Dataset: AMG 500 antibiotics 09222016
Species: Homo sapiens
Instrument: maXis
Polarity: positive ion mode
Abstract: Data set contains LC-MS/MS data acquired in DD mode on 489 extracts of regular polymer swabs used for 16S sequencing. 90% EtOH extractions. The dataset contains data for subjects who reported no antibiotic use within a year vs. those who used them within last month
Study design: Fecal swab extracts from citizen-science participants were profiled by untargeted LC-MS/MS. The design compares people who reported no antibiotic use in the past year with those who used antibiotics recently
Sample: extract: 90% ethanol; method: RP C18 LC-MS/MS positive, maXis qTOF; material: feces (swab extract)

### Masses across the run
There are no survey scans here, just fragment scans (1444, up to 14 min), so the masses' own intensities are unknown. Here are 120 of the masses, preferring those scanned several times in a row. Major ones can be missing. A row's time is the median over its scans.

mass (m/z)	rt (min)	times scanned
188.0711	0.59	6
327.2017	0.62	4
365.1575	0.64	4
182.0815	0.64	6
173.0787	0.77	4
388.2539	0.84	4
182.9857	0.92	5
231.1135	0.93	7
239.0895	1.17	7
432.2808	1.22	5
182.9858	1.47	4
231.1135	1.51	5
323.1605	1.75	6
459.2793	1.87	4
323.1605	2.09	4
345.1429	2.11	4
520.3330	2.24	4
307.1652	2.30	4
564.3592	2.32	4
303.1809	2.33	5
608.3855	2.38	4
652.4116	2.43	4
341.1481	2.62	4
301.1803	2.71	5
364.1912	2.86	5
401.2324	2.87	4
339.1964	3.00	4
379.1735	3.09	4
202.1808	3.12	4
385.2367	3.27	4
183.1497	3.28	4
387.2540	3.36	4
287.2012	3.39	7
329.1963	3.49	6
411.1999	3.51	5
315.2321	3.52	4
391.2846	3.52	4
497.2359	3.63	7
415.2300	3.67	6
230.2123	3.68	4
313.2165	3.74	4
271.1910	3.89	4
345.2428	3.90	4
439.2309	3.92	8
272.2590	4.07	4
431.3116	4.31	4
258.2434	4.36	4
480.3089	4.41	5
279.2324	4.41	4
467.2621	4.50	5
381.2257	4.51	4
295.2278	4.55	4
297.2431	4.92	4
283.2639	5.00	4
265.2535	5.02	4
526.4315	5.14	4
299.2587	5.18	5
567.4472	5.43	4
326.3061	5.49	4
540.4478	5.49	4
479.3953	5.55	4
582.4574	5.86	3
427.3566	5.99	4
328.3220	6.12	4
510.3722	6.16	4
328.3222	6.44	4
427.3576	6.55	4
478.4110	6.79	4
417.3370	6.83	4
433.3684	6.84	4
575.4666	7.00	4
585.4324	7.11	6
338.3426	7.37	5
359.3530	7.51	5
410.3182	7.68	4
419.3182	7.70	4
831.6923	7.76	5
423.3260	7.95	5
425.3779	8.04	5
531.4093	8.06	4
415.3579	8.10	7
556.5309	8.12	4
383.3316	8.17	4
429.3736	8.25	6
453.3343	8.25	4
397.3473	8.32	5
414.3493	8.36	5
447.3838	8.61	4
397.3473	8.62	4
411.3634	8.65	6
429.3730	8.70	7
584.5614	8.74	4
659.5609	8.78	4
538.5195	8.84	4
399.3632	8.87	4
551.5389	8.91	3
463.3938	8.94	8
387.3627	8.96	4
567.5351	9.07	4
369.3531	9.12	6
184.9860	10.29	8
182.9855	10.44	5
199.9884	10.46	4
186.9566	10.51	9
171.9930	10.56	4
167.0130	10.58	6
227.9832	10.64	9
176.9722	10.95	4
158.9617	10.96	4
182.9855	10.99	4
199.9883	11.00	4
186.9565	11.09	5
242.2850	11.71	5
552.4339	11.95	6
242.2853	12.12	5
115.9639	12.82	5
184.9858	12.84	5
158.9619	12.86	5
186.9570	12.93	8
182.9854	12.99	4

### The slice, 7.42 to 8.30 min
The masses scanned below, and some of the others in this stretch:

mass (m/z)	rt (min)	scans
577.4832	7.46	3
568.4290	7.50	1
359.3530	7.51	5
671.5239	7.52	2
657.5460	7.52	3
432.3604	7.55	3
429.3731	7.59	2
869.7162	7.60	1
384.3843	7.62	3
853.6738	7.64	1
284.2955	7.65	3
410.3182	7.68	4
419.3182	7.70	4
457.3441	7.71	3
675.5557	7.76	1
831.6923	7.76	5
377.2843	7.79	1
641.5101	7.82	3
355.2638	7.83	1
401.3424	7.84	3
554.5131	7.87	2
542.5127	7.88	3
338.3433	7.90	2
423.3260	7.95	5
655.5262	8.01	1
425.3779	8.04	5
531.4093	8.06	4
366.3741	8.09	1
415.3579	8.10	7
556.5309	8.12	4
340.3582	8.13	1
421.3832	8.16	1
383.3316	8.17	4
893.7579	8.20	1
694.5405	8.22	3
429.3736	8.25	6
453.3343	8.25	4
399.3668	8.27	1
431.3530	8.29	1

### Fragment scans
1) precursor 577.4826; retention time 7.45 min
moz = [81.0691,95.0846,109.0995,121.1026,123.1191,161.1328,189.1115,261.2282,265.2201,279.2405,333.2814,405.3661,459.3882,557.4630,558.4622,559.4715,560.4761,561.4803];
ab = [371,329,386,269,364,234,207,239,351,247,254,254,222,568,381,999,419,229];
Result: Ion formula probably C36H65O5+.

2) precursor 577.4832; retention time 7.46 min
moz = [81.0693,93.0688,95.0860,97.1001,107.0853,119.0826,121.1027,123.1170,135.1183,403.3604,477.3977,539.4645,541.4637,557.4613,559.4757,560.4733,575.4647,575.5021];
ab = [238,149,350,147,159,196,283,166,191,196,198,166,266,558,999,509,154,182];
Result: Ion formula probably C36H65O5+.

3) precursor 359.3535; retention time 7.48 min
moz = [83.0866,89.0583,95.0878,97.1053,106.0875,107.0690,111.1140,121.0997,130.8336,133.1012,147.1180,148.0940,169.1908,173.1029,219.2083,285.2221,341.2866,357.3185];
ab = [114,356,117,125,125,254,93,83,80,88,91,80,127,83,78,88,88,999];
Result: Ion formula C22H47O3+; adduct and structure open. A better scan would help confirm this. Much of the strong signal is not assigned to this ion.

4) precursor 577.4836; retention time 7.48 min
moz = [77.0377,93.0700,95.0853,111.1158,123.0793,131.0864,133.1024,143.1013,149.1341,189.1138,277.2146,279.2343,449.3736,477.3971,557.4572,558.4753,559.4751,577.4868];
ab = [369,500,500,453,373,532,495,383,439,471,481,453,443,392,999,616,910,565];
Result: Low-mass fragments fit 111.1158 C8H15+, 95.0853 C7H11+, 93.0700 C7H9+, 77.0377 C6H5+.

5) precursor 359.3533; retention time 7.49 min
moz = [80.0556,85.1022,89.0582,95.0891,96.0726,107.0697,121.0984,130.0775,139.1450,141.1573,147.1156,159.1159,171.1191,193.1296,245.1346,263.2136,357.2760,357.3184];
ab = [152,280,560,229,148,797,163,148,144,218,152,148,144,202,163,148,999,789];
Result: Ion formula C22H47O3+; adduct and structure open. A better scan would help confirm this. Much of the strong signal is not assigned to this ion.

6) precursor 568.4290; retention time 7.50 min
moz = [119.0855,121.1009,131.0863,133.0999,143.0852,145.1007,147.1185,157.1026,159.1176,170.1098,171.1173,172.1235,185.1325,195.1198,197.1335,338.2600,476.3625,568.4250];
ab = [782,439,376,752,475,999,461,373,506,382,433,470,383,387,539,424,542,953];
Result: Low-mass fragments fit 171.1173 C13H15+, 159.1176 C12H15+, 145.1007 C11H13+, 143.0852 C11H11+, 131.0863 C10H11+, 121.1009 C9H13+, 119.0855 C9H11+.

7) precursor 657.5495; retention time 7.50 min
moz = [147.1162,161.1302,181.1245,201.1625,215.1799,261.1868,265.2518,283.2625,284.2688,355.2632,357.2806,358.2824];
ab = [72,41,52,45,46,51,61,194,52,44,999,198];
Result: Ion C42H73O5+, likely [M+H]+ of C42H72O5; structure open. Estimated probability 0.81. Likely class: Steroids and steroid derivatives.
Assigned peaks:
  357.2806: C24H37O2+
  355.2632: C24H35O2+
  283.2625: C18H35O2+
  265.2518: C18H33O+
  215.1799: C16H23+
  201.1625: C15H21+
  147.1162: C11H15+

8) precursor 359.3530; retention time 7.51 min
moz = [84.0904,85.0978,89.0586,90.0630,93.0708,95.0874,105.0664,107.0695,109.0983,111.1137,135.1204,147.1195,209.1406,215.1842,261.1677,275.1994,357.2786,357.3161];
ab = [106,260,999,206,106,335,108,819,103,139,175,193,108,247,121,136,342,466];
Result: Ion formula C22H47O3+; adduct and structure open. A better scan would help confirm this.

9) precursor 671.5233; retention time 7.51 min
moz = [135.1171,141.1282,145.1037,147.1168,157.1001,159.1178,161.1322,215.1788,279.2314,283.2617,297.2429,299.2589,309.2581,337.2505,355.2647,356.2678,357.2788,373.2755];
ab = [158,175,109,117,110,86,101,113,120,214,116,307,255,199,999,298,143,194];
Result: Ion C42H71O6+, likely [M+H]+ of C42H70O6; structure open. Estimated probability 0.92. Likely class: Steroids and steroid derivatives.
Assigned peaks:
  373.2755: C24H37O3+
  357.2788: C24H37O2+
  355.2647: C24H35O2+
  337.2505: C24H33O+
  309.2581: C23H33+
  299.2589: C18H35O3+
  297.2429: C18H33O3+
  283.2617: C18H35O2+
  279.2314: C18H31O2+
  215.1788: C16H23+
  161.1322: C12H17+
  157.1001: C12H13+
  147.1168: C11H15+
  141.1282: C9H17O+
  135.1171: C10H15+

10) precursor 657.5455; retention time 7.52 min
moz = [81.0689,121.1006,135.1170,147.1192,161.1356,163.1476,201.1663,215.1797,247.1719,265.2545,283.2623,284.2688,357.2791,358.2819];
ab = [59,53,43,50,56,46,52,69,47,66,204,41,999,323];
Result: Ion C42H73O5+, likely [M+H]+ of C42H72O5; structure open. Estimated probability 0.91. Likely class: Steroids and steroid derivatives.
Assigned peaks:
  357.2791: C24H37O2+
  283.2623: C18H35O2+
  215.1797: C16H23+
  163.1476: C12H19+
  135.1170: C10H15+
  121.1006: C9H13+
  81.0689: C6H9+

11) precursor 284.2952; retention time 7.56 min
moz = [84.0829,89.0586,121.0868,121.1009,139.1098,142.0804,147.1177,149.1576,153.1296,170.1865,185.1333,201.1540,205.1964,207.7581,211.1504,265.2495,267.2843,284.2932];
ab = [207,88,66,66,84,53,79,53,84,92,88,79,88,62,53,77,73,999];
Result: Ion formula probably C18H38NO+.

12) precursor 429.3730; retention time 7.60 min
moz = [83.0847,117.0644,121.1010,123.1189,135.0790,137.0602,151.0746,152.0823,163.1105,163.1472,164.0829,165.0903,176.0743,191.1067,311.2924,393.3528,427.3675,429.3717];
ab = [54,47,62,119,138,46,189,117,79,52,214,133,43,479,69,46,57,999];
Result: Ion formula C29H49O2+; adduct and structure open. Estimated probability 0.91.
Assigned peaks:
  393.3528: C29H45+ (loss of 2 H2O)
  311.2924: C20H39O2+ (loss of C9H10)
  191.1067: C12H15O2+
  165.0903: C10H13O2+
  164.0829: C10H12O2+•
  163.1472: C12H19+
  152.0823: C9H12O2+•
  151.0746: C9H11O2+
  137.0602: C8H9O2+
  121.1010: C9H13+
  83.0847: C6H11+

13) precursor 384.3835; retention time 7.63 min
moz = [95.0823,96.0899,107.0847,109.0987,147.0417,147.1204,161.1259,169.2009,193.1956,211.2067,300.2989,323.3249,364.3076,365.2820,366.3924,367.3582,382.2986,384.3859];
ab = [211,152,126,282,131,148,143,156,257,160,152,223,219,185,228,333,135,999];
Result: Ion formula C24H50NO2+; adduct and structure open.

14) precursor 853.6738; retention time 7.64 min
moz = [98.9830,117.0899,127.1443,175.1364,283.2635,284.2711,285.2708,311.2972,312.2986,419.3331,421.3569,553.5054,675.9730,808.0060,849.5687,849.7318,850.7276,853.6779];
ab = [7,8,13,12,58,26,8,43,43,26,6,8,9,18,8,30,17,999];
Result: Ion formula probably C48H94NaO10+. Another ion of the same compound would help confirm this.

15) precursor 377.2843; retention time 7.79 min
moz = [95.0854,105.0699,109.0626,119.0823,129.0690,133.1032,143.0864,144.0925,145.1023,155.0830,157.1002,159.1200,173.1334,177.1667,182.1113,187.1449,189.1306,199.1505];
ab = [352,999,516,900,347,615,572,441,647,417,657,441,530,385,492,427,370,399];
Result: Ion formula C27H37O+; adduct and structure open. A better scan would help confirm this. Much of the strong signal is not assigned to this ion.

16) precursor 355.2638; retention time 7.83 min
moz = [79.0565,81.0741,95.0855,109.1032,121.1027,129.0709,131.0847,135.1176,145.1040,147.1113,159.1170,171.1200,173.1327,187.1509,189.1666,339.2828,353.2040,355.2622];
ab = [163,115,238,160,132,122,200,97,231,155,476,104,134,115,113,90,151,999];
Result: Ion formula C24H35O2+; adduct and structure open.

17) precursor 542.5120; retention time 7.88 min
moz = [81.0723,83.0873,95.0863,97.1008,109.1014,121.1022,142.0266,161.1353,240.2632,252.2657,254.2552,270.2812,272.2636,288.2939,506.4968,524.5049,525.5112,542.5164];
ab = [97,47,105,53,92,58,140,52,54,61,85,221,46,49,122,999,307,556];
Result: Ion C33H68NO4+, likely [M+H]+ of C33H67NO4; structure open. A better scan would help confirm this. Estimated probability 0.73.
Assigned peaks:
  542.5164: precursor
  524.5049: C33H66NO3+ (loss of H2O)
  109.1014: C8H13+
  97.1008: C7H13+
  95.0863: C7H11+

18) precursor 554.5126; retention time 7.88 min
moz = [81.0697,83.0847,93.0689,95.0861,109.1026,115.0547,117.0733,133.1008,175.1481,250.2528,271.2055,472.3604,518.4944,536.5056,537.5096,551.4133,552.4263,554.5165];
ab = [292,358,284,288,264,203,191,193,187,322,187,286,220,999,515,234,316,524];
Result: Ion formula probably C34H68NO4+. Estimated probability 0.59.
Assigned peaks:
  554.5165: precursor
  536.5056: C34H66NO3+ (loss of H2O)
  518.4944: C34H64NO2+ (loss of 2 H2O)
  271.2055: C19H27O+
  250.2528: C17H32N+
  175.1481: C13H19+
  133.1008: C10H13+
  115.0547: C9H7+
  95.0861: C7H11+
  93.0689: C7H9+
  83.0847: C6H11+
  81.0697: C6H9+

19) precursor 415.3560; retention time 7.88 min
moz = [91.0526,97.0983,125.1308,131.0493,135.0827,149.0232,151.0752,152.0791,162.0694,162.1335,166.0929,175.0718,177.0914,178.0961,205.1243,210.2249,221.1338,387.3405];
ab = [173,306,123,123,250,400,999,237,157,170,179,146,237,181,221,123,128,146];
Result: Ion formula probably C28H47O2+. A better scan would help confirm this. Much of the strong signal is not assigned to this ion.

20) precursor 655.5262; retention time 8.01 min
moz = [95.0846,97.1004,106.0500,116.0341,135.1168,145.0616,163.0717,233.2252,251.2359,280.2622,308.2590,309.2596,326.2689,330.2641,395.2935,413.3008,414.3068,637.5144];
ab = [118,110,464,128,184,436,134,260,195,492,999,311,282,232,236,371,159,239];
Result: Ion C37H71N2O7+, likely [M+H]+ of C37H70N2O7; structure open. Estimated probability 0.95.
Assigned peaks:
  637.5144: C37H69N2O6+ (loss of H2O)
  413.3008: C22H41N2O5+
  330.2641: C18H36NO4+
  326.2689: C19H36NO3+
  308.2590: C19H34NO2+
  280.2622: C18H34NO+
  251.2359: C17H31O+
  233.2252: C17H29+
  163.0717: C5H11N2O4+
  145.0616: C5H9N2O3+
  135.1168: C10H15+
  116.0341: C4H6NO3+
  106.0500: C3H8NO3+
  97.1004: C7H13+
  95.0846: C7H11+

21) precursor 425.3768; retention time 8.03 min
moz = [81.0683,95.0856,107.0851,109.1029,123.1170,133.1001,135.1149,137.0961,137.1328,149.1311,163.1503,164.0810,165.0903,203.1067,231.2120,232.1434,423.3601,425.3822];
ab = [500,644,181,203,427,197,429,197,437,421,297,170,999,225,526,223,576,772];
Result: Low-mass fragments fit 137.1328 C10H17+, 137.0961 C9H13O+, 123.1170 C9H15+, 107.0851 C8H11+, 95.0856 C7H11+.

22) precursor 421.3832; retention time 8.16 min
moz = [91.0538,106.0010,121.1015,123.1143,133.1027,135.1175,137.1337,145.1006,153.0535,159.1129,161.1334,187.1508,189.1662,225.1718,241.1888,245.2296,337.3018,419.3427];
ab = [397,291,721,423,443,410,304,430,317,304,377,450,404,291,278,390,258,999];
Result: Ion formula probably C31H49+.

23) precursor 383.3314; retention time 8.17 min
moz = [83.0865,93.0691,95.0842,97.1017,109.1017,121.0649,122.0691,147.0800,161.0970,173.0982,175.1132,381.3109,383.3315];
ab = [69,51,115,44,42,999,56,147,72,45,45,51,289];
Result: Ion C27H43O+, likely [M+H]+ of C27H42O; structure open. Estimated probability 0.72. Likely class: Steroids and steroid derivatives. A better scan would help confirm this.
Candidates for C27H42O [M+H]+, with the chance of each:
  0.10 CC(C)CCCC(C)C1CCC2C3=CCC4=CC(=O)CCC4(C)C3CCC21C
  0.07 CCCCC=CC(C)C1CCC2C3CCC4=CC(=O)CCC4(C)C3CCC12C
  0.06 CCC(C)C=CC(C)C1CCC2C3CCC4=CC(=O)CCC4(C)C3CCC12C
  0.03 CC(C)CCCC(C)C1=CCC2C3CCC4=CC(=O)CCC4(C)C3CCC12C
  0.03 C=C(CCCC(C)C)C1CCC2C3CCC4=CC(=O)CCC4(C)C3CCC12C
  0.71 not listed
Assigned peaks:
  383.3315: precursor
  147.0800: C10H11O+
  121.0649: C8H9O+
  109.1017: C8H13+
  97.1017: C7H13+
  93.0691: C7H9+

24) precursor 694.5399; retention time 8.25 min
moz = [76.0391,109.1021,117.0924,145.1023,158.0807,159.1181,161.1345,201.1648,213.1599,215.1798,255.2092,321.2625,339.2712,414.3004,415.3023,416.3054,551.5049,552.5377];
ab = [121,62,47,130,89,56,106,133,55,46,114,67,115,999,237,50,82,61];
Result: [M+H-H2O]+ of C44H73NO6; a weak lead is CCCCCC=CCC=CCCCCCCCC(=O)OC1CCC2(C)C(CCC3C2CC(O)C2(C)C(C(C)CCC(=O)NCC(=O)O)CCC32)C1 or something close to it. Estimated probability 0.59.
Assigned peaks:
  551.5049: C35H67O4+ (loss of C9H5NO)
  414.3004: C26H40NO3+
  321.2625: C17H37O5+
  255.2092: C19H27+
  215.1798: C16H23+
  201.1648: C15H21+
  158.0807: C7H12NO3+
  76.0391: C2H6NO2+

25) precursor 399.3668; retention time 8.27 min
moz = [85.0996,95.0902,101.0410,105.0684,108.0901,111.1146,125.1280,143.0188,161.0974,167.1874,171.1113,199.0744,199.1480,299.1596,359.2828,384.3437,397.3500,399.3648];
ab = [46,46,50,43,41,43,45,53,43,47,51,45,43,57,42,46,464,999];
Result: Candidate ion formulas, none certain: C25H51OS+ 0.12.

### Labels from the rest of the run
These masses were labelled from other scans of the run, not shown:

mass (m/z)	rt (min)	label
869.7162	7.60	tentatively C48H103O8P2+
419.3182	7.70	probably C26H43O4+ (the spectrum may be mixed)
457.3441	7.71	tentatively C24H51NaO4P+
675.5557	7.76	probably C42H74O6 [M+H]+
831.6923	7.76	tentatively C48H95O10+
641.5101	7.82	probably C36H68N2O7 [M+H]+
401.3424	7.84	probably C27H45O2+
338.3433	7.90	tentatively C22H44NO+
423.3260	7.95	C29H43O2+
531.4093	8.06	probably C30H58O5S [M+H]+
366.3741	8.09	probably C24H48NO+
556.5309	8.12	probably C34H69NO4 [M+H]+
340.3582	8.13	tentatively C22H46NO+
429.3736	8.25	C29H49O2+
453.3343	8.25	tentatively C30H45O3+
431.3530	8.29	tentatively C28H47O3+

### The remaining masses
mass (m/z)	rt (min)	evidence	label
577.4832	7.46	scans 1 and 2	tentatively C36H65O5+
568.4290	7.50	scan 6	unassigned
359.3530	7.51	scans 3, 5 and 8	probably C22H47O3+ (the spectrum may be mixed)
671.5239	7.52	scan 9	probably C42H70O6 [M+H]+
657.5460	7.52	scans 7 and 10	probably C42H72O5 [M+H]+
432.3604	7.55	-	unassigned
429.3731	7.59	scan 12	C29H49O2+
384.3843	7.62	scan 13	probably C24H50NO2+
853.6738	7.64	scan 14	tentatively C48H94NaO10+
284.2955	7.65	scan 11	tentatively C18H38NO+
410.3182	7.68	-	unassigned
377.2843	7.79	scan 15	probably C27H37O+ (the spectrum may be mixed)
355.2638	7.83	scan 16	probably C24H35O2+
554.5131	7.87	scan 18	tentatively C34H68NO4+
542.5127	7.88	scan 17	probably C33H67NO4 [M+H]+
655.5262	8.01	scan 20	probably C37H70N2O7 [M+H]+
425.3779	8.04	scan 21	unassigned
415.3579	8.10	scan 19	tentatively C28H47O2+ (the spectrum may be mixed)
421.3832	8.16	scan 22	tentatively C31H49+
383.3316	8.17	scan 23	probably C27H42O [M+H]+
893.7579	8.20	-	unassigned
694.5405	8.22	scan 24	tentatively CCCCCC=CCC=CCCCCCCCC(=O)OC1CCC2(C)C(CCC3C2CC(O)C2(C)C(C(C)CCC(=O)NCC(=O)O)CCC32)C1 or an isomer, C44H73NO6 [M+H-H2O]+
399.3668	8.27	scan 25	unassigned